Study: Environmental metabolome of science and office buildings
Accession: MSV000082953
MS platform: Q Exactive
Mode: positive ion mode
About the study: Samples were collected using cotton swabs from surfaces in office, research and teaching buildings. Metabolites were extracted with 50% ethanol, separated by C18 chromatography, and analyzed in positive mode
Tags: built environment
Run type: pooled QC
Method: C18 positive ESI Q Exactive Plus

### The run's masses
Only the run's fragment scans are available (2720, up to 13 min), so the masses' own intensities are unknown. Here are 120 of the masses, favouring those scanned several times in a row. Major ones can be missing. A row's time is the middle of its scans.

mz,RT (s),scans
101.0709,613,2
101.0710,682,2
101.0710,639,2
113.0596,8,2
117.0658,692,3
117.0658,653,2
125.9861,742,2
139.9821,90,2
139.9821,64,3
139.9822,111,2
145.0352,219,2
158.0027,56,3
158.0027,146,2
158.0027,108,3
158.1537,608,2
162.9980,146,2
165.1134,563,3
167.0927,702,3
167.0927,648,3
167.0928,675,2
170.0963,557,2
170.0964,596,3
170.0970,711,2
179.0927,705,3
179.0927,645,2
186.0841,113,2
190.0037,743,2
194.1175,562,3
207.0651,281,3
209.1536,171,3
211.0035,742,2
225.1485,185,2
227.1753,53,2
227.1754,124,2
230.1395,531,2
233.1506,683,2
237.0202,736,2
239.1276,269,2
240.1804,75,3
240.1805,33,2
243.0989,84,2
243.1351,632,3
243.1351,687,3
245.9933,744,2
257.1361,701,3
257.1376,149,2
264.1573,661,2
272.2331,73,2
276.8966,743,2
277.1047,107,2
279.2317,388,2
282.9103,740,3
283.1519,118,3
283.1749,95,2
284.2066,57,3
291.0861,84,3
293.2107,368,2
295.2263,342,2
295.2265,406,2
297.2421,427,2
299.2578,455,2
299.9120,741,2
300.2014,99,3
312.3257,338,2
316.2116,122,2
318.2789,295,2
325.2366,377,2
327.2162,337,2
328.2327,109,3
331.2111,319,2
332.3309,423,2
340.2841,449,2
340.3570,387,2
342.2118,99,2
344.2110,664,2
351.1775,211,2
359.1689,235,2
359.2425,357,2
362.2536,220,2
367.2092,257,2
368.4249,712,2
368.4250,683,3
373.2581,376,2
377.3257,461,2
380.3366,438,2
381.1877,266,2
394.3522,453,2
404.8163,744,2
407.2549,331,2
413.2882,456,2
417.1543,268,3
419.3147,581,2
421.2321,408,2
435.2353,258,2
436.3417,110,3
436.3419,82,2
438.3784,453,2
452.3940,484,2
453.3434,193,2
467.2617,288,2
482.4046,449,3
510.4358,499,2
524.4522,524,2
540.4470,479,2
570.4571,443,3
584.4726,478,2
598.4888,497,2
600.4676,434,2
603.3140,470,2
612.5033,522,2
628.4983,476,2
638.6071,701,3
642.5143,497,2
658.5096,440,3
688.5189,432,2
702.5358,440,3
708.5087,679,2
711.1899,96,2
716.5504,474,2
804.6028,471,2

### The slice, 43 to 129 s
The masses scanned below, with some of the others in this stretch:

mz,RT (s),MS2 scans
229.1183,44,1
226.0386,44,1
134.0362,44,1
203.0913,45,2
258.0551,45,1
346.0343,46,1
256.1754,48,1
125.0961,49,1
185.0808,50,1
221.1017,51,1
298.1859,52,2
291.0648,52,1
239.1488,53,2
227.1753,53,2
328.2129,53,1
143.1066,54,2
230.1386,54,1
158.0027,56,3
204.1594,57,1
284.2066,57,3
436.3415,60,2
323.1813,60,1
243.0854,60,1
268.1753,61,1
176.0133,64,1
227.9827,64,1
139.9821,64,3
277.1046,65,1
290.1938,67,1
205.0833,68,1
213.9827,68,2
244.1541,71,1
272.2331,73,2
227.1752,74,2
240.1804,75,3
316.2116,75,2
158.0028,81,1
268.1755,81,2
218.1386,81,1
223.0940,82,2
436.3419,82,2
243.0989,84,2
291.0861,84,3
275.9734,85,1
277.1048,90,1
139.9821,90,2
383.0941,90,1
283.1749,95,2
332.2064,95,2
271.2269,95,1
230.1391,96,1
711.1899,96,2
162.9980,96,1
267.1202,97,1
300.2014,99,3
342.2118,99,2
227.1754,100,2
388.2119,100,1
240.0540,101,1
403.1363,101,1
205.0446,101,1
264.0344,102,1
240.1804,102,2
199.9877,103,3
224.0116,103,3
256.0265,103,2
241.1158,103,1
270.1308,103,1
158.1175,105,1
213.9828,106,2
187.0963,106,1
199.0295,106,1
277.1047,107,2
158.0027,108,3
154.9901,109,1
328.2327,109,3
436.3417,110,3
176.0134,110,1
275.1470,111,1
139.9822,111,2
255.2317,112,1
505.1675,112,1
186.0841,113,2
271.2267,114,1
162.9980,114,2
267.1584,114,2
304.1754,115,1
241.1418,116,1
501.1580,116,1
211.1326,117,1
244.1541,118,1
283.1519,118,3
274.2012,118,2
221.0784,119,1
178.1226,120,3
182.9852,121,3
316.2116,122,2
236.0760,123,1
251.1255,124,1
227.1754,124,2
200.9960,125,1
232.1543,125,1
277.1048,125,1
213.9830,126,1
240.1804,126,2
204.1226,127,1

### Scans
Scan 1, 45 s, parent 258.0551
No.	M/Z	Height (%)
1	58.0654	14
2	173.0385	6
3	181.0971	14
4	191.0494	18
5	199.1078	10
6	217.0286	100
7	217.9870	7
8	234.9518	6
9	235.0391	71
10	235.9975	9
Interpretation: By mass alone: 58.0654 C3H8N+.

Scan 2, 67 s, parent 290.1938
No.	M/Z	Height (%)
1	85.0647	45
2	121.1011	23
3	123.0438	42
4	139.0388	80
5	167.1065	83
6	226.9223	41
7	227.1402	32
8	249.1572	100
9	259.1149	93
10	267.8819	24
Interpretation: By mass alone: 121.1011 C9H13+, 85.0647 C5H9O+.

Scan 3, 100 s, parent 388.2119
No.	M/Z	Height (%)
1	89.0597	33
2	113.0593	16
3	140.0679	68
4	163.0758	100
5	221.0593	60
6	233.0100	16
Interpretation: Best ion formula, uncertain: C22H30NO5+. (p = 0.56).
Annotated peaks: m/z 163.0758 C10H11O2+; m/z 113.0593 C6H9O2+

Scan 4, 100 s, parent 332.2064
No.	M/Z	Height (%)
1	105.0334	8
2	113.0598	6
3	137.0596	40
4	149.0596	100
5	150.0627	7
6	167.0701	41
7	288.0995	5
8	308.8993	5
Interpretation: Ion C16H30NO6+, likely [M+NH4]+ of C16H26O6; structure open. A better scan would help confirm this. (p = 0.72).
Annotated peaks: m/z 167.0701 C9H11O3+; m/z 149.0596 C9H9O2+; m/z 137.0596 C8H9O2+; m/z 113.0598 C6H9O2+; m/z 105.0334 C7H5O+

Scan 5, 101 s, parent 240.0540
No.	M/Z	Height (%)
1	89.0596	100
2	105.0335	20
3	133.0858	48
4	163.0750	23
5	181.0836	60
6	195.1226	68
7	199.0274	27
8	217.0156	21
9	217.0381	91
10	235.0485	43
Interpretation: By mass alone: 133.0858 C6H13O3+, 89.0596 C4H9O2+. Commonly read as 133.0858 (polyethylene glycol unit), 89.0596 (polyethylene glycol unit), though other structures fit.

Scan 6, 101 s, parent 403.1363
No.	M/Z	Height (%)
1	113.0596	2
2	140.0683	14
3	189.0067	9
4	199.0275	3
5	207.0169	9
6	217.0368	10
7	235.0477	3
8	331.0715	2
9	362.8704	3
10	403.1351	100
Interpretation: Best ion formula, uncertain: C19H24NaO8+. A better scan would help confirm this.

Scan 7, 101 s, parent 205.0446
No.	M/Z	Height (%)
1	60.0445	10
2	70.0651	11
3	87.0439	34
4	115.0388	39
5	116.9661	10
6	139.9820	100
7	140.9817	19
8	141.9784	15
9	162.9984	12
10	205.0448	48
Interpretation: Mass differences fit C3H6 to 162.9984. By mass alone: 60.0445 C2H6NO+.

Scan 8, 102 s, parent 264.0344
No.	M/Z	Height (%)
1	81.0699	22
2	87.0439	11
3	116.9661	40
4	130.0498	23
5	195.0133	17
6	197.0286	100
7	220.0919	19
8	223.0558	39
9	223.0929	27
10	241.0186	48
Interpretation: By mass alone: 130.0498 C5H8NO3+.

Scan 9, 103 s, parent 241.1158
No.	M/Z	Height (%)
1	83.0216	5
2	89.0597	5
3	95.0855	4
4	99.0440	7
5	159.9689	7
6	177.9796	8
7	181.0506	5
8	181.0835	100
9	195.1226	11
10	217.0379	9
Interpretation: Best ion formula, uncertain: C9H18N2NaO4+. The call may need more than this one scan. (p = 0.56).
Annotated peaks: m/z 181.0835 C8H14NaO3+ (CH4N2O lost); m/z 99.0440 C5H7O2+; m/z 95.0855 C7H11+; m/z 89.0597 C4H9O2+

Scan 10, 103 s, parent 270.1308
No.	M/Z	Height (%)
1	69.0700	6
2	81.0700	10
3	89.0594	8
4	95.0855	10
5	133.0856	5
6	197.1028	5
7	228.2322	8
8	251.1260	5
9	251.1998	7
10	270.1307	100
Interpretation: Ion formula C11H21NNaO5+; adduct and structure open. Another ion of the same compound would help confirm this. (p = 0.94).
Annotated peaks: m/z 270.1307 C11H21NNaO5+ precursor; m/z 133.0856 C6H13O3+; m/z 95.0855 C7H11+; m/z 89.0594 C4H9O2+; m/z 81.0700 C6H9+; m/z 69.0700 C5H9+

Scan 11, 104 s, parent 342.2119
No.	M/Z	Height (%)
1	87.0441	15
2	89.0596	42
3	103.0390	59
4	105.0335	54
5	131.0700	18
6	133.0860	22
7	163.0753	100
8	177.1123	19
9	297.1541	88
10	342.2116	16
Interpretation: Ion C14H32NO8+, likely [M+NH4]+ of C14H28O8; structure open. (p = 0.88).
Annotated peaks: m/z 342.2116 C14H32NO8+ precursor; m/z 297.1541 C12H25O8+ (C2H7N lost); m/z 177.1123 C8H17O4+; m/z 163.0753 C10H11O2+; m/z 133.0860 C6H13O3+; m/z 131.0700 C6H11O3+; m/z 105.0335 C7H5O+; m/z 103.0390 C4H7O3+; m/z 89.0596 C4H9O2+; m/z 87.0441 C4H7O2+
Ranked candidates for C14H28O8 [M+NH4]+: 12% CCOC(=O)COCCOCCOCCOCCOCCO; 88% something else

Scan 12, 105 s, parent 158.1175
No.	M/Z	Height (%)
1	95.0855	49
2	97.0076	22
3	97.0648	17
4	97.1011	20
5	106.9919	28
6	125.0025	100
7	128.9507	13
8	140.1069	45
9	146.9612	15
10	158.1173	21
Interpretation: Ion formula C8H16NO2+; adduct and structure open.

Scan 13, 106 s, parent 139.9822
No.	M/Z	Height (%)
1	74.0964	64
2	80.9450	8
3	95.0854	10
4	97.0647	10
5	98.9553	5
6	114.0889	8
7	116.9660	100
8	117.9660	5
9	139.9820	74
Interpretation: Likely inorganic or metal-containing ion. A better scan would help confirm this. (p = 0.78)

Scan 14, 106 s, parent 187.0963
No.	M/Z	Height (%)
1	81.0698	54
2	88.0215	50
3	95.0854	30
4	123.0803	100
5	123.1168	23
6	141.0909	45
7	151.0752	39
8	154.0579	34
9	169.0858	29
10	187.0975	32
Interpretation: Ion C9H15O4+, likely [M+H]+ of C9H14O4; structure open. (p = 0.94).
Annotated peaks: m/z 187.0975 C9H15O4+ precursor; m/z 169.0858 C9H13O3+ (H2O lost); m/z 151.0752 C9H11O2+ (2 H2O lost); m/z 141.0909 C8H13O2+ (CH2O2 lost); m/z 123.0803 C8H11O+ (CH2O2 + H2O lost); m/z 95.0854 C7H11+ (C2H4O4 lost); m/z 81.0698 C6H9+

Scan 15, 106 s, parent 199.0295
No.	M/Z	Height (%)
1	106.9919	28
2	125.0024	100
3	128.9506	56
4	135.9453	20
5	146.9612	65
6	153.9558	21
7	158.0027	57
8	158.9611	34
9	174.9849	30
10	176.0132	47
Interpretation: No confident match or formula.

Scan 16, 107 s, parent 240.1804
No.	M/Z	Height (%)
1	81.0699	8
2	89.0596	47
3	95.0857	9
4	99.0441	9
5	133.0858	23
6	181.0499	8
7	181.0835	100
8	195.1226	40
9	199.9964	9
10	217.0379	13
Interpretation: Ion C10H26NO5+, likely [M+NH4]+ of C10H22O5; structure open. Much of the strong signal is not assigned to this ion.

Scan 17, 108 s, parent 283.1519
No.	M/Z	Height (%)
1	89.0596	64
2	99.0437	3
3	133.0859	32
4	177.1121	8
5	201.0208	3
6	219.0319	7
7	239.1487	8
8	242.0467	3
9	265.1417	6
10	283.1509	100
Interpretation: By mass alone: 133.0859 C6H13O3+, 99.0437 C5H7O2+, 89.0596 C4H9O2+. Commonly read as 133.0859 (polyethylene glycol unit), 89.0596 (polyethylene glycol unit), though other structures fit. Tentative formulas, best first: C13H24NaO5+, score 0.10.

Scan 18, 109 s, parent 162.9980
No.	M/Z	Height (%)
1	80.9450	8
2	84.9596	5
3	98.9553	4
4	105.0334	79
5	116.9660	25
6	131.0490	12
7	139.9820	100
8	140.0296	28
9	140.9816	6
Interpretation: Likely inorganic or metal-containing ion. A better scan would help confirm this. (p = 0.78)

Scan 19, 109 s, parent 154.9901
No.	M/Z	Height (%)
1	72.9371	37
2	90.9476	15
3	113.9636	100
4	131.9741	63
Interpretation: Likely inorganic or metal-containing ion. (p = 0.80)

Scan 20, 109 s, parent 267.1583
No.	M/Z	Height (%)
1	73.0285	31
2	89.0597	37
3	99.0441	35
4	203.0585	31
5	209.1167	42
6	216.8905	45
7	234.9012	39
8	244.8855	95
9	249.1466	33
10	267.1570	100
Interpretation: Best ion formula, uncertain: C15H23O4+. A better scan would help confirm this. (p = 0.64).
Annotated peaks: m/z 267.1570 C15H23O4+ precursor; m/z 209.1167 C12H17O3+ (C3H6O lost); m/z 99.0441 C5H7O2+; m/z 73.0285 C3H5O2+

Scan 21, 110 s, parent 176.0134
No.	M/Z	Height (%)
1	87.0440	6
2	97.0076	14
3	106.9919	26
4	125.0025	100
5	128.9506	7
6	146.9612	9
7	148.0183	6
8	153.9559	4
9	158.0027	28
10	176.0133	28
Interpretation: Mass differences fit H2O to 158.0027.

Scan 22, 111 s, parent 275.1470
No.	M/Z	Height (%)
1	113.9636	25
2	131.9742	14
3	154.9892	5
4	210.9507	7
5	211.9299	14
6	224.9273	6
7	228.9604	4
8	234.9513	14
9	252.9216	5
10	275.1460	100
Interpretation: Best ion formula, uncertain: C11H24NaO6+. Another ion of the same compound would help confirm this.

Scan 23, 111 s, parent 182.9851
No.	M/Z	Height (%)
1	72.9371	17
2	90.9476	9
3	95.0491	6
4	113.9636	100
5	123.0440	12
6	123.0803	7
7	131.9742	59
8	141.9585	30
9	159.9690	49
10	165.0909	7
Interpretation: Likely inorganic or metal-containing ion. (p = 0.80)

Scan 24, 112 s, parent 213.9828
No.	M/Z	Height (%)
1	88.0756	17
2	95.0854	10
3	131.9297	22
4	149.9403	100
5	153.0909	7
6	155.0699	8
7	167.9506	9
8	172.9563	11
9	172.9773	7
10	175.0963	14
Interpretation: No confident match or formula.

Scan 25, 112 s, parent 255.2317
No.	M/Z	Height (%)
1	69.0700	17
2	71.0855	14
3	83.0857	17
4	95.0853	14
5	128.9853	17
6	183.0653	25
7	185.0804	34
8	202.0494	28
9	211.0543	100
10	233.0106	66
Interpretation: Ion formula C16H31O2+; adduct and structure open. Much of the strong signal is not assigned to this ion.

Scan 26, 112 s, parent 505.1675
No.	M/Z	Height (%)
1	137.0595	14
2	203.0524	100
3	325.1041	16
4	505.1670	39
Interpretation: [M+Na]+ of C23H30O11; a weak lead is Hovetrichoside A, COc1cc(C(CO)C(OC2OC(CO)C(O)C(O)C2O)c2ccc(O)c(OC)c2)ccc1O or something close to it. (p = 0.61). Likely class: Stilbenes.
Annotated peaks: m/z 505.1670 C23H30NaO11+ precursor; m/z 325.1041 C17H18NaO5+; m/z 203.0524 C6H12NaO6+; m/z 137.0595 C8H9O2+

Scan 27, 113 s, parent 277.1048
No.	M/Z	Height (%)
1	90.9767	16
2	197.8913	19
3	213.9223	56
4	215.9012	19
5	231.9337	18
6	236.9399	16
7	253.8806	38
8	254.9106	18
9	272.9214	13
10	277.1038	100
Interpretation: Best ion formula, uncertain: C13H18NaO5+. A better scan would help confirm this. Much of the strong signal is not assigned to this ion.

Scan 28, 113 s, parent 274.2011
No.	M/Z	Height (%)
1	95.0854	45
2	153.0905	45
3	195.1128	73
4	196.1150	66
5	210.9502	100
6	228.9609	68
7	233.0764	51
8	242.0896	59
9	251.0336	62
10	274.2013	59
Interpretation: Ion formula C14H28NO4+; adduct and structure open. A better scan would help confirm this. Much of the strong signal is not assigned to this ion.

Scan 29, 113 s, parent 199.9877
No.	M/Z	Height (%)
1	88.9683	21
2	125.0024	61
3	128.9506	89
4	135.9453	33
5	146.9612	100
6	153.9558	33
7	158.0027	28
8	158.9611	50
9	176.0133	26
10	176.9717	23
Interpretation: Likely iron adduct ion: FeC5H8N2O3+. (p = 0.95)

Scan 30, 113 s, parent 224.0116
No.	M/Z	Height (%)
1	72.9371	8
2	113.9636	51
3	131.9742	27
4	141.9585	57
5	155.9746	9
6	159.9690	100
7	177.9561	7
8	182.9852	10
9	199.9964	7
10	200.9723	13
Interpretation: Likely inorganic or metal-containing ion. (p = 0.80)

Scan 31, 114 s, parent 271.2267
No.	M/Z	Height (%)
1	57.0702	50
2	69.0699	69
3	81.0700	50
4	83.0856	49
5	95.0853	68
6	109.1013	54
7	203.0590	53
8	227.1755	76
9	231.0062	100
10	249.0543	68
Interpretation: Ion C16H31O3+, likely [M+H]+ of C16H30O3; structure open. (p = 0.81).
Annotated peaks: m/z 109.1013 C8H13+; m/z 95.0853 C7H11+; m/z 83.0856 C6H11+; m/z 81.0700 C6H9+; m/z 69.0699 C5H9+; m/z 57.0702 C4H9+

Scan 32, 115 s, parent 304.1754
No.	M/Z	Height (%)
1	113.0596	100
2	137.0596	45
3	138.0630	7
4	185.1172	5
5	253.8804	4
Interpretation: Likely C=C(C)C(=O)OCCOCCOCCOC(=O)C(=C)C (C14H22O6, [M+NH4]+). (p = 0.76). Likely class: Carboxylic acids and derivatives.
Annotated peaks: m/z 185.1172 C10H17O3+; m/z 137.0596 C8H9O2+; m/z 113.0596 C6H9O2+ (*CCOC(=O)C(=C)C)
Ranked candidates for C14H22O6 [M+NH4]+: 76% C=C(C)C(=O)OCCOCCOCCOC(=O)C(=C)C; 24% something else

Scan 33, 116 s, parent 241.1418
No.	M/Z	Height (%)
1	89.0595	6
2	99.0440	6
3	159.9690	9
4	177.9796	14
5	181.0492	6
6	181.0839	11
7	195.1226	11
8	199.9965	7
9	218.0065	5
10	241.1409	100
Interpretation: By mass alone: 99.0440 C5H7O2+, 89.0595 C4H9O2+. Commonly read as 89.0595 (polyethylene glycol unit), though other structures fit.

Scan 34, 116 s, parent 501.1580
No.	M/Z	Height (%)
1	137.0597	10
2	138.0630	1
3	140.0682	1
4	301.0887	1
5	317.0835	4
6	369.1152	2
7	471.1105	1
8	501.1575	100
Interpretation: [M+Na]+ of C20H30O13; a weak lead is Kelampayoside A, COc1cc(OC2OC(COC3OCC(O)(CO)C3O)C(O)C(O)C2O)cc(OC)c1OC or something close to it. (p = 0.61).
Annotated peaks: m/z 501.1575 C20H30NaO13+ precursor; m/z 471.1105 C18H24NaO13+ (C2H6 lost); m/z 369.1152 C15H22NaO9+; m/z 317.0835 C11H18NaO9+; m/z 301.0887 C11H18NaO8+; m/z 137.0597 C8H9O2+
Ranked candidates for C20H30O13 [M+Na]+: 10% Kelampayoside A, COc1cc(OC2OC(COC3OCC(O)(CO)C3O)C(O)C(O)C2O)cc(OC)c1OC; 5% COc1cc(OC2OC(COC3OCC(O)C(O)C3O)C(O)C(O)C2O)cc(OC)c1OC; 85% something else

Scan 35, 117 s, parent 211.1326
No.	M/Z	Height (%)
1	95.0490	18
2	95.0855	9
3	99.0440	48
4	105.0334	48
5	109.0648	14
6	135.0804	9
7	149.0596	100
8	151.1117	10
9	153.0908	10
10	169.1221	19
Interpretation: Ion formula C12H19O3+; adduct and structure open. (p = 1.00).
Annotated peaks: m/z 169.1221 C10H17O2+ (C2H2O lost); m/z 153.0908 C9H13O2+ (C3H6O lost); m/z 151.1117 C10H15O+ (C2H4O2 lost); m/z 149.0596 C9H9O2+; m/z 135.0804 C9H11O+ (C3H8O2 lost); m/z 109.0648 C7H9O+; m/z 105.0334 C7H5O+; m/z 99.0440 C5H7O2+; m/z 95.0855 C7H11+; m/z 95.0490 C6H7O+

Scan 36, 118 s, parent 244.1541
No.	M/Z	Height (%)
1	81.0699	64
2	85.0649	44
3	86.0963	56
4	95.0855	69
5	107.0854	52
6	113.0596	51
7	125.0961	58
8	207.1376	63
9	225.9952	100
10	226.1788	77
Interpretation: Ion formula C12H22NO4+; adduct and structure open. A better scan would help confirm this. (p = 0.96).
Annotated peaks: m/z 125.0961 C8H13O+; m/z 113.0596 C6H9O2+; m/z 107.0854 C8H11+; m/z 95.0855 C7H11+; m/z 85.0649 C5H9O+; m/z 81.0699 C6H9+

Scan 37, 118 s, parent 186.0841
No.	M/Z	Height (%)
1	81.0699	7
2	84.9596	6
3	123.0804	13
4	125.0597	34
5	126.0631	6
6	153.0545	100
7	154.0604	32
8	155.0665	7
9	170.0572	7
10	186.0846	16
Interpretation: Ion C9H13O4+, likely [M+H]+ of C9H12O4; structure open. The selected precursor is its M+1 isotope peak. (p = 0.92)

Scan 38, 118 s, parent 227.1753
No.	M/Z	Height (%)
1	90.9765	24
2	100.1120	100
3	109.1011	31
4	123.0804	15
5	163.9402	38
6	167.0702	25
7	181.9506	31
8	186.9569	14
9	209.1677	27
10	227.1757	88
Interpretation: Best ion formula, uncertain: C12H23N2O2+. (p = 0.63).
Annotated peaks: m/z 227.1757 C12H23N2O2+ precursor; m/z 123.0804 C8H11O+; m/z 109.1011 C8H13+; m/z 100.1120 C6H14N+

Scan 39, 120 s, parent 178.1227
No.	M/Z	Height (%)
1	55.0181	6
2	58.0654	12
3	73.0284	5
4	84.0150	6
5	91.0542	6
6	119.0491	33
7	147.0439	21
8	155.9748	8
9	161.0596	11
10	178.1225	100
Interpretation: Ion formula C11H16NO+; adduct and structure open. (p = 0.94).
Annotated peaks: m/z 178.1225 C11H16NO+ precursor; m/z 119.0491 C8H7O+ (C3H9N lost); m/z 91.0542 C7H7+ (C4H9NO lost); m/z 58.0654 C3H8N+; m/z 55.0181 C3H3O+
Ranked candidates for C11H16NO [M]+: 33% trimethyl(phenacyl)azanium, C[N+](C)(C)CC(=O)c1ccccc1; 67% something else

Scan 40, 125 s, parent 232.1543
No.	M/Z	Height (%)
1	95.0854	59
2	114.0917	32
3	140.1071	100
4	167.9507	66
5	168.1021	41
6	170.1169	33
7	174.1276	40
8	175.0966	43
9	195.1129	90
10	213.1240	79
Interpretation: Ion formula C11H22NO4+; adduct and structure open. (p = 0.98).
Annotated peaks: m/z 175.0966 C8H15O4+ (C3H7N lost); m/z 170.1169 C9H16NO2+ (C2H6O2 lost); m/z 168.1021 C9H14NO2+; m/z 140.1071 C8H14NO+ (C3H8O3 lost); m/z 114.0917 C6H12NO+; m/z 95.0854 C7H11+

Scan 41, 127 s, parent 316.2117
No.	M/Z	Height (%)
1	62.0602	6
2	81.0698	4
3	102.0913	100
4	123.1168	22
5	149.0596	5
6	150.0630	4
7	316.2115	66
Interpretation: Ion C16H30NO5+, likely [M+H]+ of C16H29NO5; structure open. (p = 0.91). Likely class: Fatty Acyls.
Annotated peaks: m/z 316.2115 C16H30NO5+ precursor; m/z 149.0596 C9H9O2+; m/z 123.1168 C9H15+; m/z 102.0913 C5H12NO+; m/z 81.0698 C6H9+; m/z 62.0602 C2H8NO+
Ranked candidates for C16H29NO5 [M+H]+: 11% COC(=O)CCC(=O)OCCN1C(C)(C)CC(O)CC1(C)C; 3% CC1(C)CC(OC(=O)CCCC(=O)O)CC(C)(C)N1CCO (in silico); 3% COC(=O)CCC(=O)OC1CC(C)(C)N(CCO)C(C)(C)C1 (in silico); 83% something else

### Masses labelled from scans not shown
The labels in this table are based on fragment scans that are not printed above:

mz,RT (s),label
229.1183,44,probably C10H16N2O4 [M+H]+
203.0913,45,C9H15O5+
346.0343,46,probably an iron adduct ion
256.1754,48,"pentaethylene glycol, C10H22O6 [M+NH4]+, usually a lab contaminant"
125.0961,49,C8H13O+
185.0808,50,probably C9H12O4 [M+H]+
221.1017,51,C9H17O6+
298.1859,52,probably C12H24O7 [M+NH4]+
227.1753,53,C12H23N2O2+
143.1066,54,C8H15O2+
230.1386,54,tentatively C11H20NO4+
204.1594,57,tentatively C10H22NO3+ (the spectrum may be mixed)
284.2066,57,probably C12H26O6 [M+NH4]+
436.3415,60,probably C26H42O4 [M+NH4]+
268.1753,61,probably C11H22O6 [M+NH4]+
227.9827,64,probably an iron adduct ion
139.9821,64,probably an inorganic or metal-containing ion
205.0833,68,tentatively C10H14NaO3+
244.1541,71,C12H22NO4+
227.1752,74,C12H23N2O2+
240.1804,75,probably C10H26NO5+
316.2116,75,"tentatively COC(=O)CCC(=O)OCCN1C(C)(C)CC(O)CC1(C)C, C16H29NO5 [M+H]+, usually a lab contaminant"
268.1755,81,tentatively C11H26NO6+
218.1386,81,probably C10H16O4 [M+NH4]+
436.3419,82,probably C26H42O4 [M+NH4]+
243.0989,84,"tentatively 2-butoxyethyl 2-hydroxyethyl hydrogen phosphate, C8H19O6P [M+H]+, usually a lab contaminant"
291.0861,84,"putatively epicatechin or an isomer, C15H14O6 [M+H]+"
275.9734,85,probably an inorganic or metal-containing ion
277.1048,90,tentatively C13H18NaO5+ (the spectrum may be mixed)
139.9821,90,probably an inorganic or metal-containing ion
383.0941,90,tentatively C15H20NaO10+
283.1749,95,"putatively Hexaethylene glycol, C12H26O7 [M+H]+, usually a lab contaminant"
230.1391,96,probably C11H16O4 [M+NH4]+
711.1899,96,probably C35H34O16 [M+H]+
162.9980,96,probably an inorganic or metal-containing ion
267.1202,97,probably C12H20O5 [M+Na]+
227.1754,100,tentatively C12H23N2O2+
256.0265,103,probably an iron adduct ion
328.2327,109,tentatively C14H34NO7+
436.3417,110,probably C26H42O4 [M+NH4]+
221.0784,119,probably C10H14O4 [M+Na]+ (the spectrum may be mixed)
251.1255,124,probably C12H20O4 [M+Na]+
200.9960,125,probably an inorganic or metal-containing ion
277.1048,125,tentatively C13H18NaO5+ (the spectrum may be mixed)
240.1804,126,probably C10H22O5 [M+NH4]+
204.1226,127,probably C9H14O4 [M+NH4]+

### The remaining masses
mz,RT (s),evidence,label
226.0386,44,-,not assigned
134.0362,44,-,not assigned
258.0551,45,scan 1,not assigned
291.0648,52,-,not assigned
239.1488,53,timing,"probably [M+H]+ of the molecule that gives 256.1754 (pentaethylene glycol), usually a lab contaminant"
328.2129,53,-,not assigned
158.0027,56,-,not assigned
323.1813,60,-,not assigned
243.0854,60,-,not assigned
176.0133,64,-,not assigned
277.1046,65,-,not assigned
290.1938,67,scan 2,not assigned
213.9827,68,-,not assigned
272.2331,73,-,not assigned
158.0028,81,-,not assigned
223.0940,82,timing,probably [M+Na]+ of the molecule that gives 218.1386 (C10H16O4)
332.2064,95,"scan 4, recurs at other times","probably C16H26O6 [M+NH4]+ (perhaps background, or a peak's tail)"
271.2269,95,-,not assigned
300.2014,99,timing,"probably [M+NH4]+ of the molecule that gives 283.1749 (putatively Hexaethylene glycol), usually a lab contaminant"
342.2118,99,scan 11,probably C14H28O8 [M+NH4]+
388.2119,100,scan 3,tentatively C22H30NO5+
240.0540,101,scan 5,not assigned
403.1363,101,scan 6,tentatively C19H24NaO8+
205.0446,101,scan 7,not assigned
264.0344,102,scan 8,not assigned
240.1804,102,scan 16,probably C10H22O5 [M+NH4]+ (the spectrum may be mixed)
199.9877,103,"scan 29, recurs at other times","probably an iron adduct ion (perhaps background, or a peak's tail)"
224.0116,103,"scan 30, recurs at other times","probably an inorganic or metal-containing ion (perhaps background, or a peak's tail)"
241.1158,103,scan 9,tentatively C9H18N2NaO4+
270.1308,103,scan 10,probably C11H21NNaO5+
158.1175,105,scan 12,probably C8H16NO2+
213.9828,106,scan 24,not assigned
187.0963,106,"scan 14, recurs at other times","probably C9H14O4 [M+H]+ (perhaps background, or a peak's tail)"
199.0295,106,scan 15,not assigned
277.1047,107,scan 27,tentatively C13H18NaO5+ (the spectrum may be mixed)
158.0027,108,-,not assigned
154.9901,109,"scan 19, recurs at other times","probably an inorganic or metal-containing ion (perhaps background, or a peak's tail)"
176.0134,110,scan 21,not assigned
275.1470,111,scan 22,tentatively C11H24NaO6+
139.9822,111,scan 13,probably an inorganic or metal-containing ion
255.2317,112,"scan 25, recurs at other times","probably C16H31O2+ (the spectrum may be mixed) (perhaps background, or a peak's tail)"
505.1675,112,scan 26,"tentatively Hovetrichoside A or an isomer, C23H30O11 [M+Na]+"
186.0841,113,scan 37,perhaps an isotope peak of C9H13O4+
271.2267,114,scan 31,probably C16H30O3 [M+H]+
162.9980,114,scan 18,probably an inorganic or metal-containing ion
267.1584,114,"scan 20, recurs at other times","tentatively C15H23O4+ (perhaps background, or a peak's tail)"
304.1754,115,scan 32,"likely C=C(C)C(=O)OCCOCCOCCOC(=O)C(=C)C, C14H22O6 [M+NH4]+, usually a lab contaminant"
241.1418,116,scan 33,not assigned
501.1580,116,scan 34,"tentatively Kelampayoside A or an isomer, C20H30O13 [M+Na]+"
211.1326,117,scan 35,C12H19O3+
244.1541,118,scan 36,probably C12H22NO4+
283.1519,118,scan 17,not assigned
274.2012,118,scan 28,probably C14H28NO4+ (the spectrum may be mixed)
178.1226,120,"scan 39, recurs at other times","C11H16NO+ (perhaps background, or a peak's tail)"
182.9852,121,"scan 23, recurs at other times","probably an inorganic or metal-containing ion (perhaps background, or a peak's tail)"
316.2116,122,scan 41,probably C16H29NO5 [M+H]+
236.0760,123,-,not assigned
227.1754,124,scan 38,tentatively C12H23N2O2+
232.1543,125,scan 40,C11H22NO4+
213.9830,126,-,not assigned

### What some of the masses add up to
- At 48 s, 2 masses probably come from one molecule, pentaethylene glycol (C10H22O6), usually a lab contaminant: 256.1754 [M+NH4]+ and 239.1488 [M+H]+.
- At 81 s, 2 masses probably come from one molecule, C10H16O4: 218.1386 [M+NH4]+ and 223.0940 [M+Na]+.
- At 95 s, 2 masses probably come from one molecule, putatively Hexaethylene glycol (C12H26O7), usually a lab contaminant: 283.1749 [M+H]+ and 300.2014 [M+NH4]+.